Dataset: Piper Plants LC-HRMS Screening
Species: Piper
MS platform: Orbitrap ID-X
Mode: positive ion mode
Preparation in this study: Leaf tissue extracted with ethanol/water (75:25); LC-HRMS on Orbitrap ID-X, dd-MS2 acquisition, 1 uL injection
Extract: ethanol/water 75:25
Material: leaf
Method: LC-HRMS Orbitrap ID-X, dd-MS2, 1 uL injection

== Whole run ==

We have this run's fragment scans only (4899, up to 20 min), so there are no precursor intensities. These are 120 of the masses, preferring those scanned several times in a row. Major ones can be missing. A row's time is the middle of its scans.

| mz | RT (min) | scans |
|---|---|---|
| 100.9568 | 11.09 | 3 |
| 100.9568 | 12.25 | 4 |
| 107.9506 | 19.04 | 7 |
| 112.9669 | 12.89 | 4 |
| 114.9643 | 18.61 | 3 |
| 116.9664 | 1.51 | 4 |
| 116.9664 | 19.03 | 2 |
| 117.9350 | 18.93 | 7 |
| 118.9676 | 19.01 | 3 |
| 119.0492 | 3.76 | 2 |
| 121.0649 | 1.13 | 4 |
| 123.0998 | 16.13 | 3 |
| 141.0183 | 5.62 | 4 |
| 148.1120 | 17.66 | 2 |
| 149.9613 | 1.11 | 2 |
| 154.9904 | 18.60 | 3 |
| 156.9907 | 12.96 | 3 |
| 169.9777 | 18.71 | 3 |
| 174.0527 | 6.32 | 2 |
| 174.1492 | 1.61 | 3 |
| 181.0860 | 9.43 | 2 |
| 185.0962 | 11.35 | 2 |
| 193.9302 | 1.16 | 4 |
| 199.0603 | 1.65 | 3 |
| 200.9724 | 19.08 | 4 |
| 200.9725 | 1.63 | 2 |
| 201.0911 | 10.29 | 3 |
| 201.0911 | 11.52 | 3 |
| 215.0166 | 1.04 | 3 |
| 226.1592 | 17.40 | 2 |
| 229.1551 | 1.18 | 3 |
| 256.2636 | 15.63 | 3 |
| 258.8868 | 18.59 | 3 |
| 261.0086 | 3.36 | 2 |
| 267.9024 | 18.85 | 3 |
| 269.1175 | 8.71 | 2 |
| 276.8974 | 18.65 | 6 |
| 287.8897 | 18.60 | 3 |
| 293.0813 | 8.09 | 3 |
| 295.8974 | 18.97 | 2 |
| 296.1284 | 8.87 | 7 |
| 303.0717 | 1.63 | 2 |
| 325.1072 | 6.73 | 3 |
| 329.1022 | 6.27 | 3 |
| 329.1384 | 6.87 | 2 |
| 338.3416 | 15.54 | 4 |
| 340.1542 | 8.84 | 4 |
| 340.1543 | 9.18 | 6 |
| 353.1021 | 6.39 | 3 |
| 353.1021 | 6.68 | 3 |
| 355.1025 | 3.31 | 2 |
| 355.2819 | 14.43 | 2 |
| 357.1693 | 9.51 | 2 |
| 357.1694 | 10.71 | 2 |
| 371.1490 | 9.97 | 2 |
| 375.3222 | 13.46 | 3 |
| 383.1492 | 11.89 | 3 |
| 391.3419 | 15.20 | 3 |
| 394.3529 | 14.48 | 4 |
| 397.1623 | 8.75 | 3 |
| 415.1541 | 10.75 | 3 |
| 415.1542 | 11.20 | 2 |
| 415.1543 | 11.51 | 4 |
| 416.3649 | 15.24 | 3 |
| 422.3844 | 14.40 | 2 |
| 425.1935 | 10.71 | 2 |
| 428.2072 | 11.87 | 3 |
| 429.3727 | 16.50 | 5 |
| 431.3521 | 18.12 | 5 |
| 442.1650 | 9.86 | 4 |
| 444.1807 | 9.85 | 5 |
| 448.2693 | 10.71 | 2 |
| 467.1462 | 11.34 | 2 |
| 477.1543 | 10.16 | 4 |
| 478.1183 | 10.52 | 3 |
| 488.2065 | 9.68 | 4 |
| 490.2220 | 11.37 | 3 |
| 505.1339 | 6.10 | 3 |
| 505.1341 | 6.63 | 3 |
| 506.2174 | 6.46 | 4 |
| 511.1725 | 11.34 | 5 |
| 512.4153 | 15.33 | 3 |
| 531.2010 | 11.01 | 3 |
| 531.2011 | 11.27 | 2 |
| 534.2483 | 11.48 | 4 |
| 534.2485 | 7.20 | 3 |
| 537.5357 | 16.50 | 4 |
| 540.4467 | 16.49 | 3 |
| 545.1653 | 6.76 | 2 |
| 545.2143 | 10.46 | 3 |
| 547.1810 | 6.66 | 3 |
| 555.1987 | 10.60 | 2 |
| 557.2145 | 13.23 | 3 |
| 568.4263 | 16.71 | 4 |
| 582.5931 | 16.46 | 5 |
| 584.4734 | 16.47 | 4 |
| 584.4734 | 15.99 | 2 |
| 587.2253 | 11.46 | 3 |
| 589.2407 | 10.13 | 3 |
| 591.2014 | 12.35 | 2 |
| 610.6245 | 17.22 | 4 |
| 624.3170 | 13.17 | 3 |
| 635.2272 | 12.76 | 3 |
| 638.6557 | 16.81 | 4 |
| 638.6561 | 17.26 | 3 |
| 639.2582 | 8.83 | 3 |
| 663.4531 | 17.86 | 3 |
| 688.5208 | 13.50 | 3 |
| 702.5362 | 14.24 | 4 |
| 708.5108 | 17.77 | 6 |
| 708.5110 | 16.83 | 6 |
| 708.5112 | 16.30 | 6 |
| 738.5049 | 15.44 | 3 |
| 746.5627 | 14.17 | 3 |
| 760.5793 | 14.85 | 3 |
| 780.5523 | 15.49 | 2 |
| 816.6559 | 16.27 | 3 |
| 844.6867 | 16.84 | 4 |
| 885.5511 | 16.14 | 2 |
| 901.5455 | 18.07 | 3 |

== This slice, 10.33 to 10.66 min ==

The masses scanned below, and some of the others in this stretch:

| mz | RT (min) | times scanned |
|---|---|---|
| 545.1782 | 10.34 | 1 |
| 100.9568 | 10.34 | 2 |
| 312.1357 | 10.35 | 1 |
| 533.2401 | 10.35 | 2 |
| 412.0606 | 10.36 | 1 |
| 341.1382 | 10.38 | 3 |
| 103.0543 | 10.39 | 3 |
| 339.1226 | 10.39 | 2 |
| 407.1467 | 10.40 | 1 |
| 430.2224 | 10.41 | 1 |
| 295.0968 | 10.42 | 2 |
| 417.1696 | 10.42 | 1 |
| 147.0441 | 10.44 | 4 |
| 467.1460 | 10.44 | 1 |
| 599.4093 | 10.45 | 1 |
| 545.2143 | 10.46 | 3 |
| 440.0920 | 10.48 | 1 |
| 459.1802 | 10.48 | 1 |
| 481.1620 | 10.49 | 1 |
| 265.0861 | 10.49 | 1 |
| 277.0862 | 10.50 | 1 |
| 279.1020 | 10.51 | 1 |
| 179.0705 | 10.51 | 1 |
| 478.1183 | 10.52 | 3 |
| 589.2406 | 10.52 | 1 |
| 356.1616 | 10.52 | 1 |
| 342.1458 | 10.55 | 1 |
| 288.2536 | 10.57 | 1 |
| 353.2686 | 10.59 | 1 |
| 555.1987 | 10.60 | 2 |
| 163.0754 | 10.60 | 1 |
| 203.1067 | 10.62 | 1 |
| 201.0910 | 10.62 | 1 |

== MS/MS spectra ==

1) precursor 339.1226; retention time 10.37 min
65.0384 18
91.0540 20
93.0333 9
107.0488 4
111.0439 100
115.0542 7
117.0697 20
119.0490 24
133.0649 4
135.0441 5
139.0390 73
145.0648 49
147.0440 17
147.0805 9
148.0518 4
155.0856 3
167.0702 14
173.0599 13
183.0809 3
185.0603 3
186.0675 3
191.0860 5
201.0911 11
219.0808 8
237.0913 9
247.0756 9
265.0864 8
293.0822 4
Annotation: Tentative composition C20H19O5+.
Assigned peaks:
265.0864 = C17H13O3+
247.0756 = C17H11O2+
237.0913 = C16H13O2+
219.0808 = C16H11O+
201.0911 = C13H13O2+
191.0860 = C15H11+
173.0599 = C11H9O2+
167.0702 = C9H11O3+
147.0805 = C10H11O+
147.0440 = C9H7O2+
145.0648 = C10H9O+
139.0390 = C7H7O3+
135.0441 = C8H7O2+
119.0490 = C8H7O+
117.0697 = C9H9+
115.0542 = C9H7+
111.0439 = C6H7O2+
107.0488 = C7H7O+
93.0333 = C6H5O+
91.0540 = C7H7+
65.0384 = C5H5+

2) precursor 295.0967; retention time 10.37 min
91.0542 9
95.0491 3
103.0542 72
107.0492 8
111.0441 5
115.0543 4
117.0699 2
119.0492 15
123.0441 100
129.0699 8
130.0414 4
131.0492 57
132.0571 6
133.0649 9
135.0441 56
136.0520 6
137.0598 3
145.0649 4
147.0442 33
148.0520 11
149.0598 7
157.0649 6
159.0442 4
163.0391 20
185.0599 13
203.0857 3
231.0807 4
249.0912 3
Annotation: The ion is C18H15O4+.
Assigned peaks:
185.0599 = C12H9O2+
163.0391 = C9H7O3+
159.0442 = C10H7O2+
157.0649 = C11H9O+
149.0598 = C9H9O2+
148.0520 = C9H8O2+•
147.0442 = C9H7O2+
135.0441 = C8H7O2+
133.0649 = C9H9O+
131.0492 = C9H7O+
129.0699 = C10H9+
123.0441 = C7H7O2+
119.0492 = C8H7O+
111.0441 = C6H7O2+
107.0492 = C7H7O+
103.0542 = C8H7+
91.0542 = C7H7+

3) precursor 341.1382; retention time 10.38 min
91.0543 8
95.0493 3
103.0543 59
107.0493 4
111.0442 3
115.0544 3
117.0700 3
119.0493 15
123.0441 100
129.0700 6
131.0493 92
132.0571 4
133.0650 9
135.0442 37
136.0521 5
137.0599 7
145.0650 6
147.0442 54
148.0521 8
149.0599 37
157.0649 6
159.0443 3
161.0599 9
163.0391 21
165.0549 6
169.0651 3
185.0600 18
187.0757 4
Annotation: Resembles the [M+H]+ spectrum of hirsutanone (O=C(C=CCCc1ccc(O)c(O)c1)CCc1ccc(O)c(O)c1, m/z 329.1384); the precursor differs by +C. Likely C20H20O5, observed as [M+H]+. The formula is firmer than the structure.
Assigned peaks:
185.0600 = C12H9O2+
161.0599 = C10H9O2+
159.0443 = C10H7O2+
157.0649 = C11H9O+
149.0599 = C9H9O2+
147.0442 = C9H7O2+
145.0650 = C10H9O+
135.0442 = C8H7O2+
133.0650 = C9H9O+
131.0493 = C9H7O+
129.0700 = C10H9+
123.0441 = C7H7O2+
119.0493 = C8H7O+
117.0700 = C9H9+
115.0544 = C9H7+
107.0493 = C7H7O+
103.0543 = C8H7+
95.0493 = C6H7O+
91.0543 = C7H7+

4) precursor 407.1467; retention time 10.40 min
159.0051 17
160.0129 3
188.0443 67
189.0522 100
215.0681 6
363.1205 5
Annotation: Tentative composition C22H24NaO6+.
Assigned peaks:
363.1205 = C20H20NaO5+
215.0681 = C11H12NaO3+
189.0522 = C9H10NaO3+
188.0443 = C9H9NaO3+•
159.0051 = C7H4NaO3+
Ranked candidates for C22H24O6 [M+Na]+:
CCOc1cc(C=O)ccc1OCC=CCOc1ccc(C=O)cc1OCC (in silico) (6%)
CCOc1cccc(C=O)c1OCC=CCOc1c(C=O)cccc1OCC (in silico) (5%)
other (89%)

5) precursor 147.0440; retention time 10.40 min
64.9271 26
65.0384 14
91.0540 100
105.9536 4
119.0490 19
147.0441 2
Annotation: The ion is C9H7O2+.
Assigned peaks:
147.0441 = C9H7O2+ precursor
119.0490 = C8H7O+
91.0540 = C7H7+
65.0384 = C5H5+

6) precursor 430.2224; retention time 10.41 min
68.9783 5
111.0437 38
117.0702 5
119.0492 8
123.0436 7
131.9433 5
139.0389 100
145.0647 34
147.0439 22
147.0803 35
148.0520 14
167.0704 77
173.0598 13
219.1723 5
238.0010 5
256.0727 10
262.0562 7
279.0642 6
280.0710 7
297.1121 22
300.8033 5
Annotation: Tentative composition C24H32NO6+.
Assigned peaks:
297.1121 = C18H17O4+
256.0727 = C15H12O4+•
173.0598 = C11H9O2+
167.0704 = C9H11O3+
148.0520 = C9H8O2+•
147.0803 = C10H11O+
147.0439 = C9H7O2+
145.0647 = C10H9O+
139.0389 = C7H7O3+
123.0436 = C7H7O2+
119.0492 = C8H7O+
117.0702 = C9H9+
111.0437 = C6H7O2+

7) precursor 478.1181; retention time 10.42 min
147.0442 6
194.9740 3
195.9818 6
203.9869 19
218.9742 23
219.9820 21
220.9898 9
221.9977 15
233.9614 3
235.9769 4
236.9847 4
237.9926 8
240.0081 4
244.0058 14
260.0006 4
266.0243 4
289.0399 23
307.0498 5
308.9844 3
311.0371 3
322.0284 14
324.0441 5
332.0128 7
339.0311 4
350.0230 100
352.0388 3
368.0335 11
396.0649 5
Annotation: Reads as metal adduct ion.

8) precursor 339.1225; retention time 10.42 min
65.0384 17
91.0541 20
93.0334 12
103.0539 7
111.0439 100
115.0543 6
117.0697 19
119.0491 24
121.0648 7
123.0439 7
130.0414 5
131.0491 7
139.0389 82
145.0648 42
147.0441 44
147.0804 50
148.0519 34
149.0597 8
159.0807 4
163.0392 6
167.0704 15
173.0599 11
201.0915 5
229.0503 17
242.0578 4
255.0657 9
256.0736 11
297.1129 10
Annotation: Tentative composition C20H19O5+.
Assigned peaks:
297.1129 = C18H17O4+
256.0736 = C15H12O4+•
255.0657 = C15H11O4+
201.0915 = C13H13O2+
173.0599 = C11H9O2+
167.0704 = C9H11O3+
163.0392 = C9H7O3+
149.0597 = C9H9O2+
148.0519 = C9H8O2+•
147.0804 = C10H11O+
147.0441 = C9H7O2+
145.0648 = C10H9O+
139.0389 = C7H7O3+
131.0491 = C9H7O+
123.0439 = C7H7O2+
121.0648 = C8H9O+
119.0491 = C8H7O+
117.0697 = C9H9+
115.0543 = C9H7+
111.0439 = C6H7O2+
103.0539 = C8H7+
93.0334 = C6H5O+
91.0541 = C7H7+
65.0384 = C5H5+

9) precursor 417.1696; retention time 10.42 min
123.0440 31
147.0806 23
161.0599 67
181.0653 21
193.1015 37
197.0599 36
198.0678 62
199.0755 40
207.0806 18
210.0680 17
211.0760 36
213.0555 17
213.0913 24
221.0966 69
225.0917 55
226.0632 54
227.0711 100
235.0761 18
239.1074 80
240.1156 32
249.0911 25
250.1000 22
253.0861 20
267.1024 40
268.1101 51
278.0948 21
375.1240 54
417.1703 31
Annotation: Likely formula C26H24O5 ([M+H]+, ion C26H25O5+).
Assigned peaks:
417.1703 = C26H25O5+ precursor
253.0861 = C16H13O3+
249.0911 = C17H13O2+
225.0917 = C15H13O2+
221.0966 = C16H13O+
213.0913 = C14H13O2+
211.0760 = C14H11O2+
210.0680 = C14H10O2+•
207.0806 = C15H11O+
199.0755 = C13H11O2+
198.0678 = C13H10O2+•
197.0599 = C13H9O2+
193.1015 = C15H13+
181.0653 = C13H9O+
161.0599 = C10H9O2+
147.0806 = C10H11O+
123.0440 = C7H7O2+

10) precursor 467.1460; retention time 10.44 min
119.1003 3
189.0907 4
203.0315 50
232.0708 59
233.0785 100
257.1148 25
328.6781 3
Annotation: Likely formula C27H24O6 ([M+Na]+, ion C27H24NaO6+). This ion alone may not settle the call.
Assigned peaks:
233.0785 = C11H14NaO4+
232.0708 = C11H13NaO4+•
203.0315 = C9H8NaO4+

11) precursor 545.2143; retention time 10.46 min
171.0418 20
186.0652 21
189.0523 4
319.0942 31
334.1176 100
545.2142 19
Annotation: Likely formula C30H34O8 ([M+Na]+, ion C30H34NaO8+).
Assigned peaks:
545.2142 = C30H34NaO8+ precursor
334.1176 = C19H19NaO4+•
319.0942 = C18H16NaO4+
189.0523 = C9H10NaO3+
186.0652 = C10H11NaO2+•
171.0418 = C9H8NaO2+

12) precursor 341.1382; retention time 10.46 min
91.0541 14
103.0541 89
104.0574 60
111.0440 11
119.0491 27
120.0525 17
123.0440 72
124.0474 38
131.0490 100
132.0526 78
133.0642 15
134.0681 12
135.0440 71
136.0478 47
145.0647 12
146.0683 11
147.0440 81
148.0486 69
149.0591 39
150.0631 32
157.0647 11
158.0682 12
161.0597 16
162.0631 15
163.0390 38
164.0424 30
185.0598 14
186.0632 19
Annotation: The ion is C20H21O5+.
Assigned peaks:
185.0598 = C12H9O2+
163.0390 = C9H7O3+
161.0597 = C10H9O2+
157.0647 = C11H9O+
149.0591 = C9H9O2+
147.0440 = C9H7O2+
145.0647 = C10H9O+
135.0440 = C8H7O2+
133.0642 = C9H9O+
131.0490 = C9H7O+
123.0440 = C7H7O2+
119.0491 = C8H7O+
111.0440 = C6H7O2+
103.0541 = C8H7+
91.0541 = C7H7+

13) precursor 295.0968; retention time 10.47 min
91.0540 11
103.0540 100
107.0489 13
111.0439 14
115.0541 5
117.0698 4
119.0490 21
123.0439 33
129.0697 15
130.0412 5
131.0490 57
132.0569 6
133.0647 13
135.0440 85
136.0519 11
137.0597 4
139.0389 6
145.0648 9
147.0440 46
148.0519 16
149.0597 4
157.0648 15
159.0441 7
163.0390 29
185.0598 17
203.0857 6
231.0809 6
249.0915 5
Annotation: The ion is C18H15O4+.
Assigned peaks:
249.0915 = C17H13O2+
231.0809 = C17H11O+
203.0857 = C16H11+
185.0598 = C12H9O2+
163.0390 = C9H7O3+
159.0441 = C10H7O2+
157.0648 = C11H9O+
149.0597 = C9H9O2+
148.0519 = C9H8O2+•
147.0440 = C9H7O2+
145.0648 = C10H9O+
139.0389 = C7H7O3+
137.0597 = C8H9O2+
136.0519 = C8H8O2+•
135.0440 = C8H7O2+
133.0647 = C9H9O+
131.0490 = C9H7O+
129.0697 = C10H9+
123.0439 = C7H7O2+
119.0490 = C8H7O+
115.0541 = C9H7+
111.0439 = C6H7O2+
107.0489 = C7H7O+
103.0540 = C8H7+
91.0540 = C7H7+

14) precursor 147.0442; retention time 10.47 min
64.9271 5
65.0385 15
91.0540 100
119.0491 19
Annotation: The ion is C9H7O2+.
Assigned peaks:
119.0491 = C8H7O+
91.0540 = C7H7+
65.0385 = C5H5+

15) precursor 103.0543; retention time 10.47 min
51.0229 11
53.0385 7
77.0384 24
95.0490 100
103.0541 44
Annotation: The ion is C8H7+. Some main peaks are unassigned, so the spectrum may be mixed.

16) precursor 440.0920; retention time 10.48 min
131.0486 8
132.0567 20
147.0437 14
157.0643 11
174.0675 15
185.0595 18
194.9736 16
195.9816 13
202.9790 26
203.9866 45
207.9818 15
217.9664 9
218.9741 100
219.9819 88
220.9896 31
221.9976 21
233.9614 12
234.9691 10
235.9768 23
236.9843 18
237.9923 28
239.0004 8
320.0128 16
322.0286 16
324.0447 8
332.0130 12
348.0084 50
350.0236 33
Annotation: Reads as metal adduct ion.

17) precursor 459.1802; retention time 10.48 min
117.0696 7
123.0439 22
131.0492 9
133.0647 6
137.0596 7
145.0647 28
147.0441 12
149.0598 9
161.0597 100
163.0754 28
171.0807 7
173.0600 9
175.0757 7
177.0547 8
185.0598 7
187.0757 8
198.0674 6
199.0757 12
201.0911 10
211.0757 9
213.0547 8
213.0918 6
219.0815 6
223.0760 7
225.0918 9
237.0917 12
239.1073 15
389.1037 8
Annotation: Tentative composition C28H27O6+.
Assigned peaks:
239.1073 = C16H15O2+
237.0917 = C16H13O2+
223.0760 = C15H11O2+
213.0547 = C13H9O3+
211.0757 = C14H11O2+
201.0911 = C13H13O2+
199.0757 = C13H11O2+
187.0757 = C12H11O2+
185.0598 = C12H9O2+
177.0547 = C10H9O3+
175.0757 = C11H11O2+
173.0600 = C11H9O2+
171.0807 = C12H11O+
163.0754 = C10H11O2+
161.0597 = C10H9O2+
149.0598 = C9H9O2+
147.0441 = C9H7O2+
145.0647 = C10H9O+
137.0596 = C8H9O2+
133.0647 = C9H9O+
131.0492 = C9H7O+
123.0439 = C7H7O2+
117.0696 = C9H9+

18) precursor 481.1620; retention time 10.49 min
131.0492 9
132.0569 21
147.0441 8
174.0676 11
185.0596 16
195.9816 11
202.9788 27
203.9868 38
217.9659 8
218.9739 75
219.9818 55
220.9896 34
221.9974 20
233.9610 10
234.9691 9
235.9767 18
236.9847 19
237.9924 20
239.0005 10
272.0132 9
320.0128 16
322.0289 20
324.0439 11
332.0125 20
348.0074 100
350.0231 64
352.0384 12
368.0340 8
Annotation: Reads as metal adduct ion.

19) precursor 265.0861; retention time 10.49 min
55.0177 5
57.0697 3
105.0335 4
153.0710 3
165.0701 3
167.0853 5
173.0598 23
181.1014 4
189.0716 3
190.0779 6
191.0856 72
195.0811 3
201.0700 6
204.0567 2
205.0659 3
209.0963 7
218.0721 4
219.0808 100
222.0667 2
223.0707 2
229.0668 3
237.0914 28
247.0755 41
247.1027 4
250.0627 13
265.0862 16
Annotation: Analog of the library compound (C=C1COc2c1c(O)c(O)c1c2ccc2c(C)cccc21); mass difference -14.0157, -CH2. Formula C17H12O3, [M+H]+. The link is tentative.
Assigned peaks:
265.0862 = C17H13O3+ precursor
250.0627 = C16H10O3+•
247.0755 = C17H11O2+
237.0914 = C16H13O2+
219.0808 = C16H11O+
209.0963 = C15H13O+
201.0700 = C16H9+
195.0811 = C14H11O+
191.0856 = C15H11+
181.1014 = C14H13+
167.0853 = C13H11+
165.0701 = C13H9+

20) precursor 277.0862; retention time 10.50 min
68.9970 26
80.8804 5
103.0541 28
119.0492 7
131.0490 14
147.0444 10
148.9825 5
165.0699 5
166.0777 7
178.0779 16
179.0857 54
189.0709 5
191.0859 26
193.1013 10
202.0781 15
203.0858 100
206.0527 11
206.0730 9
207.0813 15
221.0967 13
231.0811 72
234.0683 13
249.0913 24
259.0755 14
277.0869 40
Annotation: The ion is C18H13O3+.
Assigned peaks:
277.0869 = C18H13O3+ precursor
259.0755 = C18H11O2+
249.0913 = C17H13O2+
231.0811 = C17H11O+
221.0967 = C16H13O+
203.0858 = C16H11+
202.0781 = C16H10+•
193.1013 = C15H13+
191.0859 = C15H11+
179.0857 = C14H11+
178.0779 = C14H10+•
165.0699 = C13H9+
147.0444 = C9H7O2+
131.0490 = C9H7O+
119.0492 = C8H7O+
103.0541 = C8H7+
68.9970 = C3HO2+

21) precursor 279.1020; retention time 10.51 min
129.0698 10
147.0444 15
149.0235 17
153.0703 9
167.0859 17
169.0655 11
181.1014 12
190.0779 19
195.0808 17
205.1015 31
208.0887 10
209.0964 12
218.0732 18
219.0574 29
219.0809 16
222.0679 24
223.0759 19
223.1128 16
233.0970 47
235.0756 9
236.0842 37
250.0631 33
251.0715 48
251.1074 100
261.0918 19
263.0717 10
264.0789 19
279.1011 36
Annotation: The ion is C18H15O3+.

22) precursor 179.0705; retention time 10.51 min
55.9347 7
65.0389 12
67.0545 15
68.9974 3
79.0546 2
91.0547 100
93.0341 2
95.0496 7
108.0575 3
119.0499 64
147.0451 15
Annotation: Likely formula C10H10O3 ([M+H]+, ion C10H11O3+).
Assigned peaks:
119.0499 = C8H7O+
95.0496 = C6H7O+
91.0547 = C7H7+
67.0545 = C5H7+
65.0389 = C5H5+

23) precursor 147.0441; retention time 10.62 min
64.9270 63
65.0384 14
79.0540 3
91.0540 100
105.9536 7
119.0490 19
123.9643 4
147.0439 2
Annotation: The ion is C9H7O2+. May be an in-source fragment.
Assigned peaks:
147.0439 = C9H7O2+ precursor
119.0490 = C8H7O+
91.0540 = C7H7+
65.0384 = C5H5+

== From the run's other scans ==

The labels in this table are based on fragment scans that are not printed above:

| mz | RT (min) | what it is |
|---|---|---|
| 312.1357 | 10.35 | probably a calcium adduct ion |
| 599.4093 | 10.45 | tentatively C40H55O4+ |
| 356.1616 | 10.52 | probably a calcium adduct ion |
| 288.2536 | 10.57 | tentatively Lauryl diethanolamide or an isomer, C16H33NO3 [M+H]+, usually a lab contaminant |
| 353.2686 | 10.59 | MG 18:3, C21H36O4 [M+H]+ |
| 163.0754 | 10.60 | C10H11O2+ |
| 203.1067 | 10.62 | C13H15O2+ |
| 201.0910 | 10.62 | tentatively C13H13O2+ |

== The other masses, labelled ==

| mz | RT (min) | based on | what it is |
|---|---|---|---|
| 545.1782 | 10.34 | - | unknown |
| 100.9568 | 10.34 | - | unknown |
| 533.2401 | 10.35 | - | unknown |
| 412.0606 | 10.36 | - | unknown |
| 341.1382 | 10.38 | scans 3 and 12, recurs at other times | probably C20H20O5 [M+H]+ (perhaps background, or a peak's tail) |
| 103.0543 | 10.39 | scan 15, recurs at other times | probably C8H7+ (the spectrum may be mixed) (perhaps background, or a peak's tail) |
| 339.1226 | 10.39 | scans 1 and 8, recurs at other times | tentatively C20H19O5+ (perhaps background, or a peak's tail) |
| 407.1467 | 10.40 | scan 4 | tentatively C22H24NaO6+ |
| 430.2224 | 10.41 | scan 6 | tentatively C24H32NO6+ |
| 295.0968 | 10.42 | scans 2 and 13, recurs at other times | C18H15O4+ (perhaps background, or a peak's tail) |
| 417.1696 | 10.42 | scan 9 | probably C26H24O5 [M+H]+ |
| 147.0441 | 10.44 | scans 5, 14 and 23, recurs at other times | C9H7O2+ (perhaps background, or a peak's tail) |
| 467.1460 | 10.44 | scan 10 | probably C27H24O6 [M+Na]+ |
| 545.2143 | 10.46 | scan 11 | probably C30H34O8 [M+Na]+ |
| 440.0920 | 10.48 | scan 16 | probably a metal adduct ion |
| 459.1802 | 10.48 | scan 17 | tentatively C28H27O6+ |
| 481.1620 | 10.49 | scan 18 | probably a metal adduct ion |
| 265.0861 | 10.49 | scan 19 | probably C17H12O3 [M+H]+ |
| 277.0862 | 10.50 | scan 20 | C18H13O3+ |
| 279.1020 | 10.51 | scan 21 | probably C18H15O3+ |
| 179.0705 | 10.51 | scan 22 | probably C10H10O3 [M+H]+ |
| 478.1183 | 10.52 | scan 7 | probably a metal adduct ion |
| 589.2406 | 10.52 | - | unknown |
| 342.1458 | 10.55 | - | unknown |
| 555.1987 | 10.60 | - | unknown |